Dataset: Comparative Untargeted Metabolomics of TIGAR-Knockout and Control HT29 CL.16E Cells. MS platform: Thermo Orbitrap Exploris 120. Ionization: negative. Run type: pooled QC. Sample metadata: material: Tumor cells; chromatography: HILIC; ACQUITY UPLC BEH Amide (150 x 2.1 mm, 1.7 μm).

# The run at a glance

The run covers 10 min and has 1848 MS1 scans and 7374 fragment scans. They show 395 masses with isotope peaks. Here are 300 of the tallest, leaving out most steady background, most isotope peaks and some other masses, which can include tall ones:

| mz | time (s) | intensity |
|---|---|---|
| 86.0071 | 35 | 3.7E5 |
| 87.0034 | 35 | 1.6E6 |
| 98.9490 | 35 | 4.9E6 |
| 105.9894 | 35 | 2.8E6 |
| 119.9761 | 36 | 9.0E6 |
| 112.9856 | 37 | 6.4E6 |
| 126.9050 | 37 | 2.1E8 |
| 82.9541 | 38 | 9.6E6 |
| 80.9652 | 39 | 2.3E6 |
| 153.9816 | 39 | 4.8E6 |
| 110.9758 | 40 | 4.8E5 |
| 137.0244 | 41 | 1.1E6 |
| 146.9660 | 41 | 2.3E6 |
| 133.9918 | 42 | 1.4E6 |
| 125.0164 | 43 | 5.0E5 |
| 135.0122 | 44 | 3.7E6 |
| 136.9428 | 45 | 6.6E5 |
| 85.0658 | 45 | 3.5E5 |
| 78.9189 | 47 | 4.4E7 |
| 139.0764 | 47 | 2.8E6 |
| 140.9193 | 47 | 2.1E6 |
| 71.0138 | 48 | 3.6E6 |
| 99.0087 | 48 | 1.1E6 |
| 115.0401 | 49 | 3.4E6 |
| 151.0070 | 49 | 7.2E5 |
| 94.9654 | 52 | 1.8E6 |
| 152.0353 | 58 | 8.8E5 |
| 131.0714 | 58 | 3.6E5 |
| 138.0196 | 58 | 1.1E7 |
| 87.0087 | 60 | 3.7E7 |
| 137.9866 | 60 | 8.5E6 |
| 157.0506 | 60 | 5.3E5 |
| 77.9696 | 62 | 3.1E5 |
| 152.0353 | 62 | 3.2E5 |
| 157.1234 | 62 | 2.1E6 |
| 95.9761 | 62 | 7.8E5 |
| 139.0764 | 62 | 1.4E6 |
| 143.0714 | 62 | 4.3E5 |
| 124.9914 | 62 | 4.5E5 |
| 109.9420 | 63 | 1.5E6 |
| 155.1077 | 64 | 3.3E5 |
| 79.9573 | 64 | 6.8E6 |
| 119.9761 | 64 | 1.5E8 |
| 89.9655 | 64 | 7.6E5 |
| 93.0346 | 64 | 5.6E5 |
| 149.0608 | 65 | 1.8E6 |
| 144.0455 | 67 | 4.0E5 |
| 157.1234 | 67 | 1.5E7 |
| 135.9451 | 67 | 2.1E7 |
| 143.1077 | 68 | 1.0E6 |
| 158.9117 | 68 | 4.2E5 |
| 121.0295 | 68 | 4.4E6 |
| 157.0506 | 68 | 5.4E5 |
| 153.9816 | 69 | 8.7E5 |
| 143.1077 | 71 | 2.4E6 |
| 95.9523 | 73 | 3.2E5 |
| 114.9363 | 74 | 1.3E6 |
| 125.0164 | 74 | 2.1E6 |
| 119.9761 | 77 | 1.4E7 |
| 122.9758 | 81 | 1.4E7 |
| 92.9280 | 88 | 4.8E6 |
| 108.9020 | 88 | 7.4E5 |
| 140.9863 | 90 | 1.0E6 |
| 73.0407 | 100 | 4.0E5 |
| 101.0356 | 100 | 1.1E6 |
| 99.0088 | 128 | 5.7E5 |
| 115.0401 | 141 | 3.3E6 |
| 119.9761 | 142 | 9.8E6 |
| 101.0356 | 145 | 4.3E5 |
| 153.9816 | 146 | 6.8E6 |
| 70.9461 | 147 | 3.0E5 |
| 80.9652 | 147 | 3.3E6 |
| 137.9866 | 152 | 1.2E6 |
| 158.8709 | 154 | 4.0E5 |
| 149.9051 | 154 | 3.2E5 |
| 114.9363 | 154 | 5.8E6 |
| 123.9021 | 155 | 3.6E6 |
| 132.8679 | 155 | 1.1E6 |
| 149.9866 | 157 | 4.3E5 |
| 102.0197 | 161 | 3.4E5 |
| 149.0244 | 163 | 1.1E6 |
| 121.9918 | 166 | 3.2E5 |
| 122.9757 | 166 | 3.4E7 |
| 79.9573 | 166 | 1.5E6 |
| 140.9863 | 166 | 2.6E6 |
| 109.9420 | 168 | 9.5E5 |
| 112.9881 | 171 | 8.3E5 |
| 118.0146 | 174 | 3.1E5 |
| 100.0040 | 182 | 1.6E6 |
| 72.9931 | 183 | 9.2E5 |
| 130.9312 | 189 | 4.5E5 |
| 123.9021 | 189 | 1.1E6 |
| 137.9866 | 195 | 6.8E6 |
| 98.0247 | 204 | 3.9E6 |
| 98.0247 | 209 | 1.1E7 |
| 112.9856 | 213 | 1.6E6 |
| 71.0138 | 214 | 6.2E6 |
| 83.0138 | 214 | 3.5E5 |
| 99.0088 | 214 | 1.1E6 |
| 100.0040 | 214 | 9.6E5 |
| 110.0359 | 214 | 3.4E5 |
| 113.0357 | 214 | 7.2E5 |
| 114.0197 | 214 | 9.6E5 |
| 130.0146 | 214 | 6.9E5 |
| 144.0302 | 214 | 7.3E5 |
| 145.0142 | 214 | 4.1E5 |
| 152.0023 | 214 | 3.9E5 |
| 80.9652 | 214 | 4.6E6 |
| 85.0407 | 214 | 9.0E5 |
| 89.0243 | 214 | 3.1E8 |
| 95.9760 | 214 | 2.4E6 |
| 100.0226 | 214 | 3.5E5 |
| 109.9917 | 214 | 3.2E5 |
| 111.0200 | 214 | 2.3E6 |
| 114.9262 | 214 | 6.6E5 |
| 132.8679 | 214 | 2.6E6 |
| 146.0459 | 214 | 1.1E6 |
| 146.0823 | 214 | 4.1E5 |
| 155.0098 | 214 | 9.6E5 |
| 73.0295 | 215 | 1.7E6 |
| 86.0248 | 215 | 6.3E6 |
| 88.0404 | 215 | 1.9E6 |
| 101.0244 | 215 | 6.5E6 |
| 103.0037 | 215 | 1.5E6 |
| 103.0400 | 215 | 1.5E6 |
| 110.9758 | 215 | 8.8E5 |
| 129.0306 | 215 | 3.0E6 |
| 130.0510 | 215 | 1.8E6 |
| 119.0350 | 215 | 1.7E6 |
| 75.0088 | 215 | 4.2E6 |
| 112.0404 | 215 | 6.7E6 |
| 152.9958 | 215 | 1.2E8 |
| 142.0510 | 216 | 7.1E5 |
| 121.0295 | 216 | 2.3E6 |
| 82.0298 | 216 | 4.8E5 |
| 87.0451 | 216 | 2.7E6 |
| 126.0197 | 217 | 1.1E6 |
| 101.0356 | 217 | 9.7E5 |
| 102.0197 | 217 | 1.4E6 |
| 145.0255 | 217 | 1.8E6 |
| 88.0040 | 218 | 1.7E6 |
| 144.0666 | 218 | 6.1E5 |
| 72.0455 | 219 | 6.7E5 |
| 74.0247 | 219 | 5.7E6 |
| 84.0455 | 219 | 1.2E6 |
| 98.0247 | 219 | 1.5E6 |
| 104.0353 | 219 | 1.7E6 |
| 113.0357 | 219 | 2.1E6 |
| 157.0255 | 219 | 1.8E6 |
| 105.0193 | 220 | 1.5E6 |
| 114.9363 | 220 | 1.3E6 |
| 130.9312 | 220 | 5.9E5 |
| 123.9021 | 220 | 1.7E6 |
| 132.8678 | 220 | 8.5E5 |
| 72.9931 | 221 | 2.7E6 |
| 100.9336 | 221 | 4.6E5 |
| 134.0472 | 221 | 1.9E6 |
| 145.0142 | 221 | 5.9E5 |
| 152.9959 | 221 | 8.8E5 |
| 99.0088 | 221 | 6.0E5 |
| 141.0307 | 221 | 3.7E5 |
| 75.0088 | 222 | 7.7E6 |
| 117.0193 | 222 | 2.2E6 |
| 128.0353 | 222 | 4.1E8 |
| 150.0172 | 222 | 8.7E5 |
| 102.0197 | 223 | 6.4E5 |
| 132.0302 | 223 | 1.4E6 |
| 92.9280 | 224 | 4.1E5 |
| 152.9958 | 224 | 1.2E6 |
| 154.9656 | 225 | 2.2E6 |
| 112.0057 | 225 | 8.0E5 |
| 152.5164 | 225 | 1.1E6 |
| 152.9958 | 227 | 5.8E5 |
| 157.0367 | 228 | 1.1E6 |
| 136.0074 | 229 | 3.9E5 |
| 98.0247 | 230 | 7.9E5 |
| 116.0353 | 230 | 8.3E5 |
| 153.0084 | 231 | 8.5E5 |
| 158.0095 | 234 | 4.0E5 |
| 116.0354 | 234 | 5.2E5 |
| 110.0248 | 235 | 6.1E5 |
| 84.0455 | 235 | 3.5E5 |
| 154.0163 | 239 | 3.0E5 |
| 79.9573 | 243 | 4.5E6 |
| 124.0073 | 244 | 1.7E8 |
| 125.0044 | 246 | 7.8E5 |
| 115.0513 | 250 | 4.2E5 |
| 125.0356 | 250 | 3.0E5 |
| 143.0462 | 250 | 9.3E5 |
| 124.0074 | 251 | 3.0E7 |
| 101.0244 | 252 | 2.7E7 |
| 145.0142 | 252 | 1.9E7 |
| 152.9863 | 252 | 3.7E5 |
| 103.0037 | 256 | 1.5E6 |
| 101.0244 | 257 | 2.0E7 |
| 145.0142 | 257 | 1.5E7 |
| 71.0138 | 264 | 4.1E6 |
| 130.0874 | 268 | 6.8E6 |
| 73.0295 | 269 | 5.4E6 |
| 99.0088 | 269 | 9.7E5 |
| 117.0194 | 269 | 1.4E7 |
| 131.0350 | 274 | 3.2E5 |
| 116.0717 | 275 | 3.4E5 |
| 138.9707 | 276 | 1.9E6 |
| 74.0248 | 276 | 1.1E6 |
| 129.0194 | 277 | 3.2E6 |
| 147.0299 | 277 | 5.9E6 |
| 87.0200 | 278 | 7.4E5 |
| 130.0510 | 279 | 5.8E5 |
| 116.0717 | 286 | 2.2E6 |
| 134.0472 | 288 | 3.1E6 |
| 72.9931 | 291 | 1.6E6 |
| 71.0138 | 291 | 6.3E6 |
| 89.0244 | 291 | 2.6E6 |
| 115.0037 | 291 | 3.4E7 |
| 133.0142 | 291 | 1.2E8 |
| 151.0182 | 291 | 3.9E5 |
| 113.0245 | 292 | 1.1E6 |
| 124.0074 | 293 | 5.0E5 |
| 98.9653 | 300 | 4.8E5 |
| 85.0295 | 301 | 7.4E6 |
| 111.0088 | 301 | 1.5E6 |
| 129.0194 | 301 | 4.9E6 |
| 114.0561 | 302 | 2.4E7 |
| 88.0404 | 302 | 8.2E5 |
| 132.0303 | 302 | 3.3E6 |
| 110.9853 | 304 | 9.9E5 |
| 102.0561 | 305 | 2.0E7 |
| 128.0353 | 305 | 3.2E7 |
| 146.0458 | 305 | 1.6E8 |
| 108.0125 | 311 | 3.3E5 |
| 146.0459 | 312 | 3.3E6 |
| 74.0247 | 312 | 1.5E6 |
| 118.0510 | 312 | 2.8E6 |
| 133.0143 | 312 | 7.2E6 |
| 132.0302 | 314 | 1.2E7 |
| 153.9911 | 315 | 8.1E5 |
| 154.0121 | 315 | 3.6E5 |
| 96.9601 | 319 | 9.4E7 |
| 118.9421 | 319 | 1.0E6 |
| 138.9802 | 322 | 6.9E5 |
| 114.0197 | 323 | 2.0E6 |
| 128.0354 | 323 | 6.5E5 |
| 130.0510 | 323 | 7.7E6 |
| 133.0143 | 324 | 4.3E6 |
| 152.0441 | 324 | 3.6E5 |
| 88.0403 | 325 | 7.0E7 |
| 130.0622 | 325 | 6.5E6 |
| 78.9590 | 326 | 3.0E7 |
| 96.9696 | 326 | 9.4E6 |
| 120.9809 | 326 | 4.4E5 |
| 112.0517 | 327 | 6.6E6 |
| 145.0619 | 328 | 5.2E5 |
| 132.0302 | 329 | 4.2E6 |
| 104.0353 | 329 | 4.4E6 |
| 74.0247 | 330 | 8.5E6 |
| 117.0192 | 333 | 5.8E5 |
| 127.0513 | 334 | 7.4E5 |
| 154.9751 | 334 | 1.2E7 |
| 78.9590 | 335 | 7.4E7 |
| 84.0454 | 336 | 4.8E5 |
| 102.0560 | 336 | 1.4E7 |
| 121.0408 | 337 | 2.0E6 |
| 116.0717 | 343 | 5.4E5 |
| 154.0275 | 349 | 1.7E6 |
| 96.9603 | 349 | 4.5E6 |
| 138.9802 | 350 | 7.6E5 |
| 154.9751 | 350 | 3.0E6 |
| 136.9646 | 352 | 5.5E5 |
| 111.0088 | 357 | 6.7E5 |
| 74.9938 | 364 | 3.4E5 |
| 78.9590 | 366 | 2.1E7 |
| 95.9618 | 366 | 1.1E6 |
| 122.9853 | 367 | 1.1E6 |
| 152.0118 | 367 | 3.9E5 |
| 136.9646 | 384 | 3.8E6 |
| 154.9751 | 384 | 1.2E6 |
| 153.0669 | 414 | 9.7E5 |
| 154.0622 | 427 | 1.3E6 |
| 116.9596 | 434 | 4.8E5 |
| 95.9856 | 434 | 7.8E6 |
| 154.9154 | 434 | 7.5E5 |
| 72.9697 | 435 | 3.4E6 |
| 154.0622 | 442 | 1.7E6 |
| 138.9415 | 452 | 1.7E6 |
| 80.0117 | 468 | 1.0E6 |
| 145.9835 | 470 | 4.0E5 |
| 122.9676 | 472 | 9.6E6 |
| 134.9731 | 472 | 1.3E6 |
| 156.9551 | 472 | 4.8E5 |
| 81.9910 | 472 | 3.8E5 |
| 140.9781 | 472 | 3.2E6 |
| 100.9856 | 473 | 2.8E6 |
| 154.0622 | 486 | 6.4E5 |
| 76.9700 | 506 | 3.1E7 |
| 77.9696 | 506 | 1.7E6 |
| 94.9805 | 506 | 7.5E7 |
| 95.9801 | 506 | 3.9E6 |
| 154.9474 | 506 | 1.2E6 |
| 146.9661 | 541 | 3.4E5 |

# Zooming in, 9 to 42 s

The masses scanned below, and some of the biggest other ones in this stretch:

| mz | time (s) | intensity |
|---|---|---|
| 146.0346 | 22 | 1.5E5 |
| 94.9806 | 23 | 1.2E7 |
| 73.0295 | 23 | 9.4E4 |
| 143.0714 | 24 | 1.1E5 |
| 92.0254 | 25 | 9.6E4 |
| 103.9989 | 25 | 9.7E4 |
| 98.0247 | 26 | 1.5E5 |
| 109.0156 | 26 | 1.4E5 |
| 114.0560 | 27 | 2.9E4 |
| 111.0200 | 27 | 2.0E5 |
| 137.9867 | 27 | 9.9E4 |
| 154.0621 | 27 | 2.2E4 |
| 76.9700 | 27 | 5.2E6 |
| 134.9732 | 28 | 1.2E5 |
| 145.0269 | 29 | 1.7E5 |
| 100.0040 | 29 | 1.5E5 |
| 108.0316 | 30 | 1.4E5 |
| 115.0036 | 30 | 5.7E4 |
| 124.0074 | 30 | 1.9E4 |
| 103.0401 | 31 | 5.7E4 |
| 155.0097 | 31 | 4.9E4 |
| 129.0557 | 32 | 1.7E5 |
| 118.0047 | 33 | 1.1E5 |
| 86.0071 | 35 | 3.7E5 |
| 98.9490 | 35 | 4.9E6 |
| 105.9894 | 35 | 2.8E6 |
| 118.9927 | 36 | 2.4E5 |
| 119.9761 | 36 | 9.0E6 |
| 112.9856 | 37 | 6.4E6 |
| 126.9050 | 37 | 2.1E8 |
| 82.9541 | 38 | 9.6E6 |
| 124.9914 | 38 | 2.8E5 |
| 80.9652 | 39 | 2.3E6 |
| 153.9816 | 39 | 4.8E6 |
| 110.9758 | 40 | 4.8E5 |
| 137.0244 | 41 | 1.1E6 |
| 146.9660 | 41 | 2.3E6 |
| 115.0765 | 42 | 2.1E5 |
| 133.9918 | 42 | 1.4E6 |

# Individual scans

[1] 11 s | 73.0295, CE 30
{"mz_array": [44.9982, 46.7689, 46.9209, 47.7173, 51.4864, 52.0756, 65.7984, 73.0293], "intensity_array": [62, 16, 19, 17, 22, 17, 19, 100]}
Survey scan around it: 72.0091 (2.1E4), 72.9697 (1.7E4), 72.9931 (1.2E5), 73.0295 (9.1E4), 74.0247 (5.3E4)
Ion formula C3H5O2-; adduct and structure open. The spectrum may be mixed.

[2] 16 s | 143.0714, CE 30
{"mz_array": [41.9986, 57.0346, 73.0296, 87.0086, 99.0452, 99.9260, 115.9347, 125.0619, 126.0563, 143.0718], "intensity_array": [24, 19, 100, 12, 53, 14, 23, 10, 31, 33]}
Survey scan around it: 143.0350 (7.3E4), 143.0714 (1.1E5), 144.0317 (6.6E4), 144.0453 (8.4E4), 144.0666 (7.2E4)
Ion formula C7H11O3-; adduct and structure open.
Annotated peaks: 57.0346 = C3H5O- loss of C4H6O2 | 73.0296 = C3H5O2- loss of C4H6O | 87.0086 = C3H3O3- loss of C4H8 | 99.0452 = C5H7O2- loss of C2H4O | 143.0718 = precursor

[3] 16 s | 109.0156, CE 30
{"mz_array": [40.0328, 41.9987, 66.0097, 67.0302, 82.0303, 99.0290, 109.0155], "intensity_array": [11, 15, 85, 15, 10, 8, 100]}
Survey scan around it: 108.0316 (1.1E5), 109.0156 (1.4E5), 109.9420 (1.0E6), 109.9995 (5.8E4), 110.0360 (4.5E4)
Likely formula C3H2N4O ([M-H]-, ion C3HN4O-).
Annotated peaks: 41.9987 = CNO- loss of C2HN3 | 109.0155 = precursor

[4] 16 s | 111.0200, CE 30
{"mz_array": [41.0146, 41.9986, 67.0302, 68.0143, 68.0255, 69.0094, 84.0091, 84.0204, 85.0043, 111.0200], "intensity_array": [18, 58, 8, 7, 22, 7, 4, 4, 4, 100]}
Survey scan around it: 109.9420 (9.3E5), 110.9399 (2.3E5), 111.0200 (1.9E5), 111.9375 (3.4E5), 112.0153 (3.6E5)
Likely formula C4H4N2O2 ([M-H]-, ion C4H3N2O2-).
Chance of each structure for C4H4N2O2 [M-H]-: Uracil, O=c1cc[nH]c(=O)[nH]1: 10% | 4-hydroxy-1H-pyrimidin-6-one, O=c1cc(O)nc[nH]1: 10% | something else: 80%
Annotated peaks: 41.9986 = CNO- loss of C3H3NO | 67.0302 = C3H3N2- loss of CO2 | 68.0143 = C3H2NO- loss of HNCO | 69.0094 = C2HN2O- loss of C2H2O | 84.0091 = C3H2NO2- loss of HCN | 85.0043 = C2HN2O2- loss of C2H2 | 111.0200 = precursor

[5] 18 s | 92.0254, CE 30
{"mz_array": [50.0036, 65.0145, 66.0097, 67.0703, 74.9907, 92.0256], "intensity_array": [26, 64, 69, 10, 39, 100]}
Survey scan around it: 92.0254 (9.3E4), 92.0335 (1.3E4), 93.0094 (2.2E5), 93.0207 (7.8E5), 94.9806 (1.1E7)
Likely formula C4H3N3 ([M-H]-, ion C4H2N3-).
Annotated peaks: 50.0036 = C3N- loss of CH2N2 | 65.0145 = C3HN2- loss of HCN | 92.0256 = precursor

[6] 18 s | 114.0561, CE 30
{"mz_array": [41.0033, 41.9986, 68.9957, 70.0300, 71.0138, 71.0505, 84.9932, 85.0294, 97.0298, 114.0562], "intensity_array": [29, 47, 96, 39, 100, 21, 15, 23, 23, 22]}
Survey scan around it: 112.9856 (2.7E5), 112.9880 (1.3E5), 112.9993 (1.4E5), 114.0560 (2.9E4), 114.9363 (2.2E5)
Ion formula C5H8NO2-; adduct and structure open.
Annotated peaks: 41.0033 = C2HO- loss of C3H7NO | 41.9986 = CNO- loss of C4H8O | 70.0300 = C3H4NO- loss of C2H4O | 71.0138 = C3H3O2- loss of C2H5N | 71.0505 = C4H7O- loss of HNCO | 85.0294 = C4H5O2- loss of CH3N | 97.0298 = C5H5O2- loss of NH3 | 114.0562 = precursor

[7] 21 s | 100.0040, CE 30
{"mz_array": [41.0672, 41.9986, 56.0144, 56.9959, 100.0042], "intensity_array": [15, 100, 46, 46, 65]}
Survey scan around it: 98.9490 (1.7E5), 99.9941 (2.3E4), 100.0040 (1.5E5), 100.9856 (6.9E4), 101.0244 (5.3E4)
Ion formula C3H2NO3-; adduct and structure open.
Annotated peaks: 41.9986 = CNO- loss of C2H2O2 | 56.0144 = C2H2NO- loss of CO2 | 100.0042 = precursor

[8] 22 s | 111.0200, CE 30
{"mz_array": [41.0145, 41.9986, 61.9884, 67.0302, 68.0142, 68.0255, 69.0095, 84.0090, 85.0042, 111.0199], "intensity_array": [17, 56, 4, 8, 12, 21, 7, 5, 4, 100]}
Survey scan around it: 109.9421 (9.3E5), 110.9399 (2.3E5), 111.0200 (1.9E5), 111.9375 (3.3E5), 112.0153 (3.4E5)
Ion formula C4H3N2O2-; adduct and structure open.
Annotated peaks: 41.9986 = CNO- loss of C3H3NO | 67.0302 = C3H3N2- loss of CO2 | 68.0142 = C3H2NO- loss of HNCO | 69.0095 = C2HN2O- loss of C2H2O | 84.0090 = C3H2NO2- loss of HCN | 85.0042 = C2HN2O2- loss of C2H2 | 111.0199 = precursor

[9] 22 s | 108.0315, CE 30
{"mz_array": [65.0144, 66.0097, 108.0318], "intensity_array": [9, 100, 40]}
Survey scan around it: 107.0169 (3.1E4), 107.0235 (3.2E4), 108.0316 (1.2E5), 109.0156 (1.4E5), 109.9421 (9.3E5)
Likely formula C3H3N5 ([M-H]-, ion C3H2N5-).

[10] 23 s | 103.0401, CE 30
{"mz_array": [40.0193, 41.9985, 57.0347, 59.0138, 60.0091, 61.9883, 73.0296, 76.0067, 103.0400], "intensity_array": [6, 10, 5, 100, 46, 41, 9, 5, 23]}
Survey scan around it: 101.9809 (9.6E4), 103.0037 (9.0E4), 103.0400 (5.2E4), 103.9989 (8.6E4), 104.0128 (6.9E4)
Ion formula C4H7O3-; adduct and structure open.
Annotated peaks: 57.0347 = C3H5O- loss of CH2O2 | 59.0138 = C2H3O2- loss of C2H4O | 73.0296 = C3H5O2- loss of CH2O | 103.0400 = precursor

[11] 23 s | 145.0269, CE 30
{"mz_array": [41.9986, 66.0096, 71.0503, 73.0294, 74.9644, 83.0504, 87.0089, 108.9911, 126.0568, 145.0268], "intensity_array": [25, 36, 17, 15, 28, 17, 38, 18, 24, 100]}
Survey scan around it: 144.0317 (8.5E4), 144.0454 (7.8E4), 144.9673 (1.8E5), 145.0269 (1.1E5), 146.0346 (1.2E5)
Fragments with one fitting formula: 87.0089 C3H3O3-, 73.0294 C3H5O2-. Formula: undetermined. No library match. The spectrum may be mixed.

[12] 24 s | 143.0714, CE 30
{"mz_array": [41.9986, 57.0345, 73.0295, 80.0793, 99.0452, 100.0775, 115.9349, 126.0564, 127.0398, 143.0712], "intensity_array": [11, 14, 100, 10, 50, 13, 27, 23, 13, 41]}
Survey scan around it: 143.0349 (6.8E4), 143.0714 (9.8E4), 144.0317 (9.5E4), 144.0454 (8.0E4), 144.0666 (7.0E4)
Ion formula C7H11O3-; adduct and structure open.
Annotated peaks: 57.0345 = C3H5O- loss of C4H6O2 | 73.0295 = C3H5O2- loss of C4H6O | 99.0452 = C5H7O2- loss of C2H4O | 127.0398 = C6H7O3- loss of CH4 | 143.0712 = precursor

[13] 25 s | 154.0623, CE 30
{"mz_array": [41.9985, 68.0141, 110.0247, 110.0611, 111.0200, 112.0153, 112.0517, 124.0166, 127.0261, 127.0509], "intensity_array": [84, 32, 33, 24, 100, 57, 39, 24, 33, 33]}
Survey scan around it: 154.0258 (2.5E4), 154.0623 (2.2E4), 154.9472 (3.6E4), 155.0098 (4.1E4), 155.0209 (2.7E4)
Ion formula C6H8N3O2-; adduct and structure open.
Annotated peaks: 41.9985 = CNO- | 68.0141 = C3H2NO- loss of C3H6N2O | 110.0247 = C5H4NO2- loss of CH4N2 | 111.0200 = C4H3N2O2- loss of C2H5N | 112.0153 = C3H2N3O2- loss of C3H6 | 112.0517 = C4H6N3O- loss of C2H2O | 127.0509 = C5H7N2O2- loss of HCN

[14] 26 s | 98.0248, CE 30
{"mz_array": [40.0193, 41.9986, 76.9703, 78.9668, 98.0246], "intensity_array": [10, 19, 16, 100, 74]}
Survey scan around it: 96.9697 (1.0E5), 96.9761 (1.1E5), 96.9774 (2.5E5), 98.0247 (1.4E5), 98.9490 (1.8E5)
Ion formula probably C4H4NO2-.

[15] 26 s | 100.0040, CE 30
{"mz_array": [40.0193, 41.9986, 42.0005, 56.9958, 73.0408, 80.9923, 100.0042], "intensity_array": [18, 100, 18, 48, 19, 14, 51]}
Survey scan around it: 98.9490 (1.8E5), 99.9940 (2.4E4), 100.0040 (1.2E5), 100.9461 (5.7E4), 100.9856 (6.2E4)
Fragments with one fitting formula: 40.0193 C2H2N-. Formula: undetermined. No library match.

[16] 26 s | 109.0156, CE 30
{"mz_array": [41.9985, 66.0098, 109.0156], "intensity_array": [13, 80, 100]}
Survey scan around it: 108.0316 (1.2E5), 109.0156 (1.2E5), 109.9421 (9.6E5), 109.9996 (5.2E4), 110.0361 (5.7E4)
Likely formula C3H2N4O ([M-H]-, ion C3HN4O-).
Annotated peaks: 41.9985 = CNO- loss of C2HN3 | 109.0156 = precursor

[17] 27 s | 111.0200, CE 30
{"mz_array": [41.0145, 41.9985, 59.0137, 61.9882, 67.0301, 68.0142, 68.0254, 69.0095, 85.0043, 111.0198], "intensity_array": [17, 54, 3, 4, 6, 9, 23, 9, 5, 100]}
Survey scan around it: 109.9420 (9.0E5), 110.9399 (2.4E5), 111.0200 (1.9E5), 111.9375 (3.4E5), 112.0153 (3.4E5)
Likely formula C4H4N2O2 ([M-H]-, ion C4H3N2O2-).
Chance of each structure for C4H4N2O2 [M-H]-: Uracil, O=c1cc[nH]c(=O)[nH]1: 11% | 5-methylimidazole-2,4-dione, CC1=NC(=O)NC1=O: 8% | something else: 81%
Annotated peaks: 41.9985 = CNO- loss of C3H3NO | 67.0301 = C3H3N2- loss of CO2 | 68.0142 = C3H2NO- loss of HNCO | 69.0095 = C2HN2O- loss of C2H2O | 85.0043 = C2HN2O2- loss of C2H2 | 111.0198 = precursor

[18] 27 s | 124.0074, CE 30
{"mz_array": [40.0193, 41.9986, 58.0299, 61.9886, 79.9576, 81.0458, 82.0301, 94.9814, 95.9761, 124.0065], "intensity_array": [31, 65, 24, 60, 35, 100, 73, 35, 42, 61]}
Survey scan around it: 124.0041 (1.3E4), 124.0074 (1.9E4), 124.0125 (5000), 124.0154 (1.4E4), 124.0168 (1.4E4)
Mass differences fit C2H4 to 95.9761. Fragments with one fitting formula: 58.0299 C2H4NO-. Formula: undetermined. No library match. The spectrum may be mixed.

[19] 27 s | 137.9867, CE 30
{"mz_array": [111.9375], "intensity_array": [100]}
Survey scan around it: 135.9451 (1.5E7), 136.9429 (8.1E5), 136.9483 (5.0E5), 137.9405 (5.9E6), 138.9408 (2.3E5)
Likely inorganic or metal-containing ion. The spectrum may be mixed.

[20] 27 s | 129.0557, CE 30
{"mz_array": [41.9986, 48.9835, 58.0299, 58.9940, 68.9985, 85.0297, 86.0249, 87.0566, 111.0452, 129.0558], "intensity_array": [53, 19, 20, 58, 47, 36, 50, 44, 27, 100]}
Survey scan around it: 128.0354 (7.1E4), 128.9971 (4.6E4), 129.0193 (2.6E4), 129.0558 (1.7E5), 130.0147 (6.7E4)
Ion formula C6H9O3-; adduct and structure open.

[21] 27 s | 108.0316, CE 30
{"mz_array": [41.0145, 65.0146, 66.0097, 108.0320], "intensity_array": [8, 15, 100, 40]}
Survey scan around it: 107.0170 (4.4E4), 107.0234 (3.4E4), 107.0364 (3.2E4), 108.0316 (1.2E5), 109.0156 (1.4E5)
Likely formula C3H3N5 ([M-H]-, ion C3H2N5-).

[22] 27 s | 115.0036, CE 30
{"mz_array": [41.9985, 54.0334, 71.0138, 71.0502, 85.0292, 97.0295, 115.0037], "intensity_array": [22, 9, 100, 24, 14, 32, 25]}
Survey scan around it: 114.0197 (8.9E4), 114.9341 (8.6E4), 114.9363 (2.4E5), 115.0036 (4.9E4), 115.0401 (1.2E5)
Ion formula C4H3O4-; adduct and structure open.
Annotated peaks: 71.0138 = C3H3O2- loss of CO2 | 115.0037 = precursor

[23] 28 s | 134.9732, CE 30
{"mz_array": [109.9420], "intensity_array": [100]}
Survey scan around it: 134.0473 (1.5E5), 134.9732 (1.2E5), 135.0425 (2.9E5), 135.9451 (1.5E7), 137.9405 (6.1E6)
Likely inorganic or metal-containing ion. The spectrum may be mixed.

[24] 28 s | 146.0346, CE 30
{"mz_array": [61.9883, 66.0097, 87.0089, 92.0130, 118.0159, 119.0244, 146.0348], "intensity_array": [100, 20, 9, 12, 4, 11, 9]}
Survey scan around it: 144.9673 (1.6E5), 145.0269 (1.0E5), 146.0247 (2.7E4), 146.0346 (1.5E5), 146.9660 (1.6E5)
Mass differences fit HCN to 119.0244. Fragments with one fitting formula: 87.0089 C3H3O3-. Formula: undetermined. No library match.

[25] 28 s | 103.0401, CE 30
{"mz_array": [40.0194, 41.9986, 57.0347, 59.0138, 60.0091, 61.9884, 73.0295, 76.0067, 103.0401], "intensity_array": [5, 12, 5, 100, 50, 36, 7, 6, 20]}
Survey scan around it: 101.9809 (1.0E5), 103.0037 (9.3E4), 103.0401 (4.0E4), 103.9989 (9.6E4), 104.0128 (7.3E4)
Ion formula C4H7O3-; adduct and structure open.
Annotated peaks: 57.0347 = C3H5O- loss of CH2O2 | 59.0138 = C2H3O2- loss of C2H4O | 73.0295 = C3H5O2- loss of CH2O | 103.0401 = precursor

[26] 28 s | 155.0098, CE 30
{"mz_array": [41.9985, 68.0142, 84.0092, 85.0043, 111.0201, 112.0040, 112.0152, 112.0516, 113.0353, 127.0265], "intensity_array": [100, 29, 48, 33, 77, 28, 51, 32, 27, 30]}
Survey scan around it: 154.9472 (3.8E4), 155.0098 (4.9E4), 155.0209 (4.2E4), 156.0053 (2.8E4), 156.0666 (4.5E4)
Mass differences fit CO2 to 111.0201. Fragments with one fitting formula: 112.0040 C4H2NO3-, 111.0201 C4H3N2O2-, 84.0092 C3H2NO2-, 68.0142 C3H2NO-. Formula: undetermined. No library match. The spectrum may be mixed.

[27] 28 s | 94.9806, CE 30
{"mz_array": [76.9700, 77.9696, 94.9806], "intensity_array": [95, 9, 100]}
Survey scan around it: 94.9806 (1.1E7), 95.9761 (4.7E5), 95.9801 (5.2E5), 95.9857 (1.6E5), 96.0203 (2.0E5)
Likely inorganic or metal-containing ion.

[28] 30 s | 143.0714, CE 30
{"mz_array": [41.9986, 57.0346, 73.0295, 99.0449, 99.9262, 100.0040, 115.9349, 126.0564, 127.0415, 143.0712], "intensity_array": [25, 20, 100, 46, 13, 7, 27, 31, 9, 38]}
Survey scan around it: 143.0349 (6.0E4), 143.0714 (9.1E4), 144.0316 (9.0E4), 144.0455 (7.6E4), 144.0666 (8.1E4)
Ion formula C7H11O3-; adduct and structure open.
Annotated peaks: 57.0346 = C3H5O- loss of C4H6O2 | 73.0295 = C3H5O2- loss of C4H6O | 99.0449 = C5H7O2- loss of C2H4O | 143.0712 = precursor

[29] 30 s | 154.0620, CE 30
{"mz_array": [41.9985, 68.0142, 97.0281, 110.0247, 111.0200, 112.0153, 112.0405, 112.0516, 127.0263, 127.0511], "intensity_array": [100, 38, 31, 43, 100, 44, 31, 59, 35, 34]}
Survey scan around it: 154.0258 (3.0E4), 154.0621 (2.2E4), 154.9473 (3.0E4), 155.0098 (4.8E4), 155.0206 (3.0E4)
Ion formula C6H8N3O2-; adduct and structure open.
Annotated peaks: 41.9985 = CNO- | 68.0142 = C3H2NO- loss of C3H6N2O | 97.0281 = C3H3N3O-• | 110.0247 = C5H4NO2- loss of CH4N2 | 111.0200 = C4H3N2O2- loss of C2H5N | 112.0153 = C3H2N3O2- loss of C3H6 | 112.0405 = C5H6NO2- loss of CH2N2 | 112.0516 = C4H6N3O- loss of C2H2O | 127.0511 = C5H7N2O2- loss of HCN

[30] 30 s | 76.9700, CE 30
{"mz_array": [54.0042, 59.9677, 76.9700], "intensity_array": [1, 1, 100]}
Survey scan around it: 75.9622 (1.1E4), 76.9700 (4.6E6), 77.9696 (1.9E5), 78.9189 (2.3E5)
Ion formula probably CHO2S-. Another ion of the same compound would help confirm this.

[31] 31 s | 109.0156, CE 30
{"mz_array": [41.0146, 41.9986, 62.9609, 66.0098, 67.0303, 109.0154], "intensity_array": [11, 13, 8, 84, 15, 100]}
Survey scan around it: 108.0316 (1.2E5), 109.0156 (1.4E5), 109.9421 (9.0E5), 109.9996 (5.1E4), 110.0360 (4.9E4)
Likely formula C3H2N4O ([M-H]-, ion C3HN4O-).
Annotated peaks: 41.9986 = CNO- loss of C2HN3 | 109.0154 = precursor

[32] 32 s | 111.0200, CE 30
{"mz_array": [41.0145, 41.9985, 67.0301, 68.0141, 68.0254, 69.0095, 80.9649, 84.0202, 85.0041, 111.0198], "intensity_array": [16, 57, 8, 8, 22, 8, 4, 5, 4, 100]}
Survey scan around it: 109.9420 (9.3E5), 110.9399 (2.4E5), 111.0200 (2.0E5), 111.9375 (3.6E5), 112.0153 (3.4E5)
Likely formula C4H4N2O2 ([M-H]-, ion C4H3N2O2-).
Chance of each structure for C4H4N2O2 [M-H]-: Uracil, O=c1cc[nH]c(=O)[nH]1: 10% | 4-hydroxy-1H-pyrimidin-6-one, O=c1cc(O)nc[nH]1: 10% | something else: 80%
Annotated peaks: 41.9985 = CNO- loss of C3H3NO | 67.0301 = C3H3N2- loss of CO2 | 68.0141 = C3H2NO- loss of HNCO | 69.0095 = C2HN2O- loss of C2H2O | 85.0041 = C2HN2O2- loss of C2H2 | 111.0198 = precursor

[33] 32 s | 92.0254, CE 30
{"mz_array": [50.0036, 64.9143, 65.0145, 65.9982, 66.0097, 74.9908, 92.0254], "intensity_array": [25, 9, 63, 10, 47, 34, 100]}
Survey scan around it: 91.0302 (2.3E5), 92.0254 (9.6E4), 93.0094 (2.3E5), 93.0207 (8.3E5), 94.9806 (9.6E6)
Likely formula C4H3N3 ([M-H]-, ion C4H2N3-).
Annotated peaks: 50.0036 = C3N- loss of CH2N2 | 65.0145 = C3HN2- loss of HCN | 92.0254 = precursor

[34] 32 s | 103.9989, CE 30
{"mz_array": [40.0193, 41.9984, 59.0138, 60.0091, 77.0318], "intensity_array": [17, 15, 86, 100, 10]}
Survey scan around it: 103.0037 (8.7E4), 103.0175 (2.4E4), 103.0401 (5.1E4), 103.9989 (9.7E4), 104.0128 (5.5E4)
Likely formula C2H3NO4 ([M-H]-, ion C2H2NO4-).
Chance of each structure for C2H3NO4 [M-H]-: Nitroacetic acid, O=C(O)C[N+](=O)[O-]: 15% | carboxycarbamic acid, O=C(O)NC(=O)O: 3% | something else: 82%
Annotated peaks: 41.9984 = CNO- loss of CH2O3 | 60.0091 = CH2NO2- loss of CO2

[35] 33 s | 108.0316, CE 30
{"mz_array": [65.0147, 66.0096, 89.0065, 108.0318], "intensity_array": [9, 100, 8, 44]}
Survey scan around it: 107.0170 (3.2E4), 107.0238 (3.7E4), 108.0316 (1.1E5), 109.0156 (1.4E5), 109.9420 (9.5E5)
Likely formula C3H3N5 ([M-H]-, ion C3H2N5-).

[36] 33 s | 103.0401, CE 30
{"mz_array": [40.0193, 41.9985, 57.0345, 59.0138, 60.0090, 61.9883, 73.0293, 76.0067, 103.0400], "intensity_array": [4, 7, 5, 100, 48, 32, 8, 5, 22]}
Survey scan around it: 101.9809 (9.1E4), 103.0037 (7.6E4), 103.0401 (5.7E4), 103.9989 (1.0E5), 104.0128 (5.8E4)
Ion formula C4H7O3-; adduct and structure open.
Annotated peaks: 57.0345 = C3H5O- loss of CH2O2 | 59.0138 = C2H3O2- loss of C2H4O | 73.0293 = C3H5O2- loss of CH2O | 103.0400 = precursor

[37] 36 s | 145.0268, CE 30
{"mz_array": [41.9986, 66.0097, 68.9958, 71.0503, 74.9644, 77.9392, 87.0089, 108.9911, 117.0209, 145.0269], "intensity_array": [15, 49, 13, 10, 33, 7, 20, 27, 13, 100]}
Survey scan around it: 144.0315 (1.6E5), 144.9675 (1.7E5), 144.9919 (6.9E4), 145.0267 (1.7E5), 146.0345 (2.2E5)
Fragments with one fitting formula: 87.0089 C3H3O3-. Formula: undetermined. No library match. The spectrum may be mixed.

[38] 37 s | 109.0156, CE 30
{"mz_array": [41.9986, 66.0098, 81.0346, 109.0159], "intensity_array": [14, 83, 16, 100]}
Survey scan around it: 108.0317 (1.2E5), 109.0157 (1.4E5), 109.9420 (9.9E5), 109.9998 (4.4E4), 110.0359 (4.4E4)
Likely formula C3H2N4O ([M-H]-, ion C3HN4O-).
Annotated peaks: 41.9986 = CNO- loss of C2HN3 | 109.0159 = precursor

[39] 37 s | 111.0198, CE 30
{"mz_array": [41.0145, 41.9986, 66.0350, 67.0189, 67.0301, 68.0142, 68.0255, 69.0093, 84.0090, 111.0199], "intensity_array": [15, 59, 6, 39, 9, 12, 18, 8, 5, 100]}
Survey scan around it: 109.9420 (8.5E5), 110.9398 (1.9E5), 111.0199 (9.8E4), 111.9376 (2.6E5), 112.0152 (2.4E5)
Ion formula C4H3N2O2-; adduct and structure open.
Annotated peaks: 41.9986 = CNO- loss of C3H3NO | 67.0301 = C3H3N2- loss of CO2 | 68.0142 = C3H2NO- loss of HNCO | 69.0093 = C2HN2O- loss of C2H2O | 84.0090 = C3H2NO2- loss of HCN | 111.0199 = precursor

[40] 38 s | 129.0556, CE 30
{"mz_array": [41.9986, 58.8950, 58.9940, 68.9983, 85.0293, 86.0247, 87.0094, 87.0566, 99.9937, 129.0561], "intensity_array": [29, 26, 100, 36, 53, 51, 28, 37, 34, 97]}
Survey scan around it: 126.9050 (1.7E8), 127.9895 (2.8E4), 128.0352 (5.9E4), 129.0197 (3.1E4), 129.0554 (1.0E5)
Ion formula probably C6H9O3-.

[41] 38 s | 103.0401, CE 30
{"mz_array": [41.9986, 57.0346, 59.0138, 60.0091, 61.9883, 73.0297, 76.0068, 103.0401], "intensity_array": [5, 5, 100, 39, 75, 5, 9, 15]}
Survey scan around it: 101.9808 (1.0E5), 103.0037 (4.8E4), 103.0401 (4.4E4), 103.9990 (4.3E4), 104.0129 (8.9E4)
Ion formula C4H7O3-; adduct and structure open. The spectrum may be mixed.

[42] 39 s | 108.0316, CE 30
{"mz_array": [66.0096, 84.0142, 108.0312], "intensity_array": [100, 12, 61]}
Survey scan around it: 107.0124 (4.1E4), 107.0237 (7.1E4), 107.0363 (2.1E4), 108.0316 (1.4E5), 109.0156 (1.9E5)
Likely formula C3H3N5 ([M-H]-, ion C3H2N5-). A better scan would help confirm this.

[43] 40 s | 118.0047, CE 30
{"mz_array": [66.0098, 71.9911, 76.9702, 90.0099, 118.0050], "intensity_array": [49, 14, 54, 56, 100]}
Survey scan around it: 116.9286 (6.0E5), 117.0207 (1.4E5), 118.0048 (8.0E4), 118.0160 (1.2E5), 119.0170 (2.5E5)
Ion formula probably C5N3O-. The spectrum may be mixed.

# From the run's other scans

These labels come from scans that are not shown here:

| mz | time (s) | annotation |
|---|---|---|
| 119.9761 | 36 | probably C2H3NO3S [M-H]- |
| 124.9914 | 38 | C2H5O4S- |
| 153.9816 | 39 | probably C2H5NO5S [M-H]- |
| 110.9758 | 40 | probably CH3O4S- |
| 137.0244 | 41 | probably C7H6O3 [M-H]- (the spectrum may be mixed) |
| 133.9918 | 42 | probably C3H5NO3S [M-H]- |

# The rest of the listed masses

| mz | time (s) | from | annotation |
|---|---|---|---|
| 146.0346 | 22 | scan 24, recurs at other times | unlabelled (perhaps background, or a peak's tail) |
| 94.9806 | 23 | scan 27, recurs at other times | probably an inorganic or metal-containing ion (perhaps background, or a peak's tail) |
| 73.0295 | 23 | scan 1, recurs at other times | probably C3H5O2- (the spectrum may be mixed) (perhaps background, or a peak's tail) |
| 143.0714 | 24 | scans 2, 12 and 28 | C7H11O3- |
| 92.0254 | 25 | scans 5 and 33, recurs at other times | probably C4H3N3 [M-H]- (perhaps background, or a peak's tail) |
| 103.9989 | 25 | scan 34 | probably C2H3NO4 [M-H]- |
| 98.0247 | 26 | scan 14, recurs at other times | tentatively C4H4NO2- (perhaps background, or a peak's tail) |
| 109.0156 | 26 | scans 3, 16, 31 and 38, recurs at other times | probably C3H2N4O [M-H]- (perhaps background, or a peak's tail) |
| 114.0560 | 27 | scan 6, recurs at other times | C5H8NO2- (perhaps background, or a peak's tail) |
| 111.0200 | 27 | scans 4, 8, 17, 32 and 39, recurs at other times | probably C4H4N2O2 [M-H]- (perhaps background, or a peak's tail) |
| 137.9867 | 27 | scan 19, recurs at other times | probably an inorganic or metal-containing ion (perhaps background, or a peak's tail) |
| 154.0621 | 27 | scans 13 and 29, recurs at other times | C6H8N3O2- (perhaps background, or a peak's tail) |
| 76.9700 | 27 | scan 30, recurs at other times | tentatively CHO2S- (perhaps background, or a peak's tail) |
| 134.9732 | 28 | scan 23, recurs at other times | probably an inorganic or metal-containing ion (perhaps background, or a peak's tail) |
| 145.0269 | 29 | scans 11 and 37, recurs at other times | unlabelled (perhaps background, or a peak's tail) |
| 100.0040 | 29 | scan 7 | C3H2NO3- |
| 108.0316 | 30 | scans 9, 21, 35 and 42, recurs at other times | probably C3H3N5 [M-H]- (perhaps background, or a peak's tail) |
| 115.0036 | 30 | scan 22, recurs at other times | C4H3O4- (perhaps background, or a peak's tail) |
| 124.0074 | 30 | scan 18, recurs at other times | unlabelled (perhaps background, or a peak's tail) |
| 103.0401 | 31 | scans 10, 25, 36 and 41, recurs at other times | C4H7O3- (perhaps background, or a peak's tail) |
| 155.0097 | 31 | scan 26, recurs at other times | unlabelled (perhaps background, or a peak's tail) |
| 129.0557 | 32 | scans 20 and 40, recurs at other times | probably C6H9O3- (perhaps background, or a peak's tail) |
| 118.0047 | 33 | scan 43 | tentatively C5N3O- (the spectrum may be mixed) |
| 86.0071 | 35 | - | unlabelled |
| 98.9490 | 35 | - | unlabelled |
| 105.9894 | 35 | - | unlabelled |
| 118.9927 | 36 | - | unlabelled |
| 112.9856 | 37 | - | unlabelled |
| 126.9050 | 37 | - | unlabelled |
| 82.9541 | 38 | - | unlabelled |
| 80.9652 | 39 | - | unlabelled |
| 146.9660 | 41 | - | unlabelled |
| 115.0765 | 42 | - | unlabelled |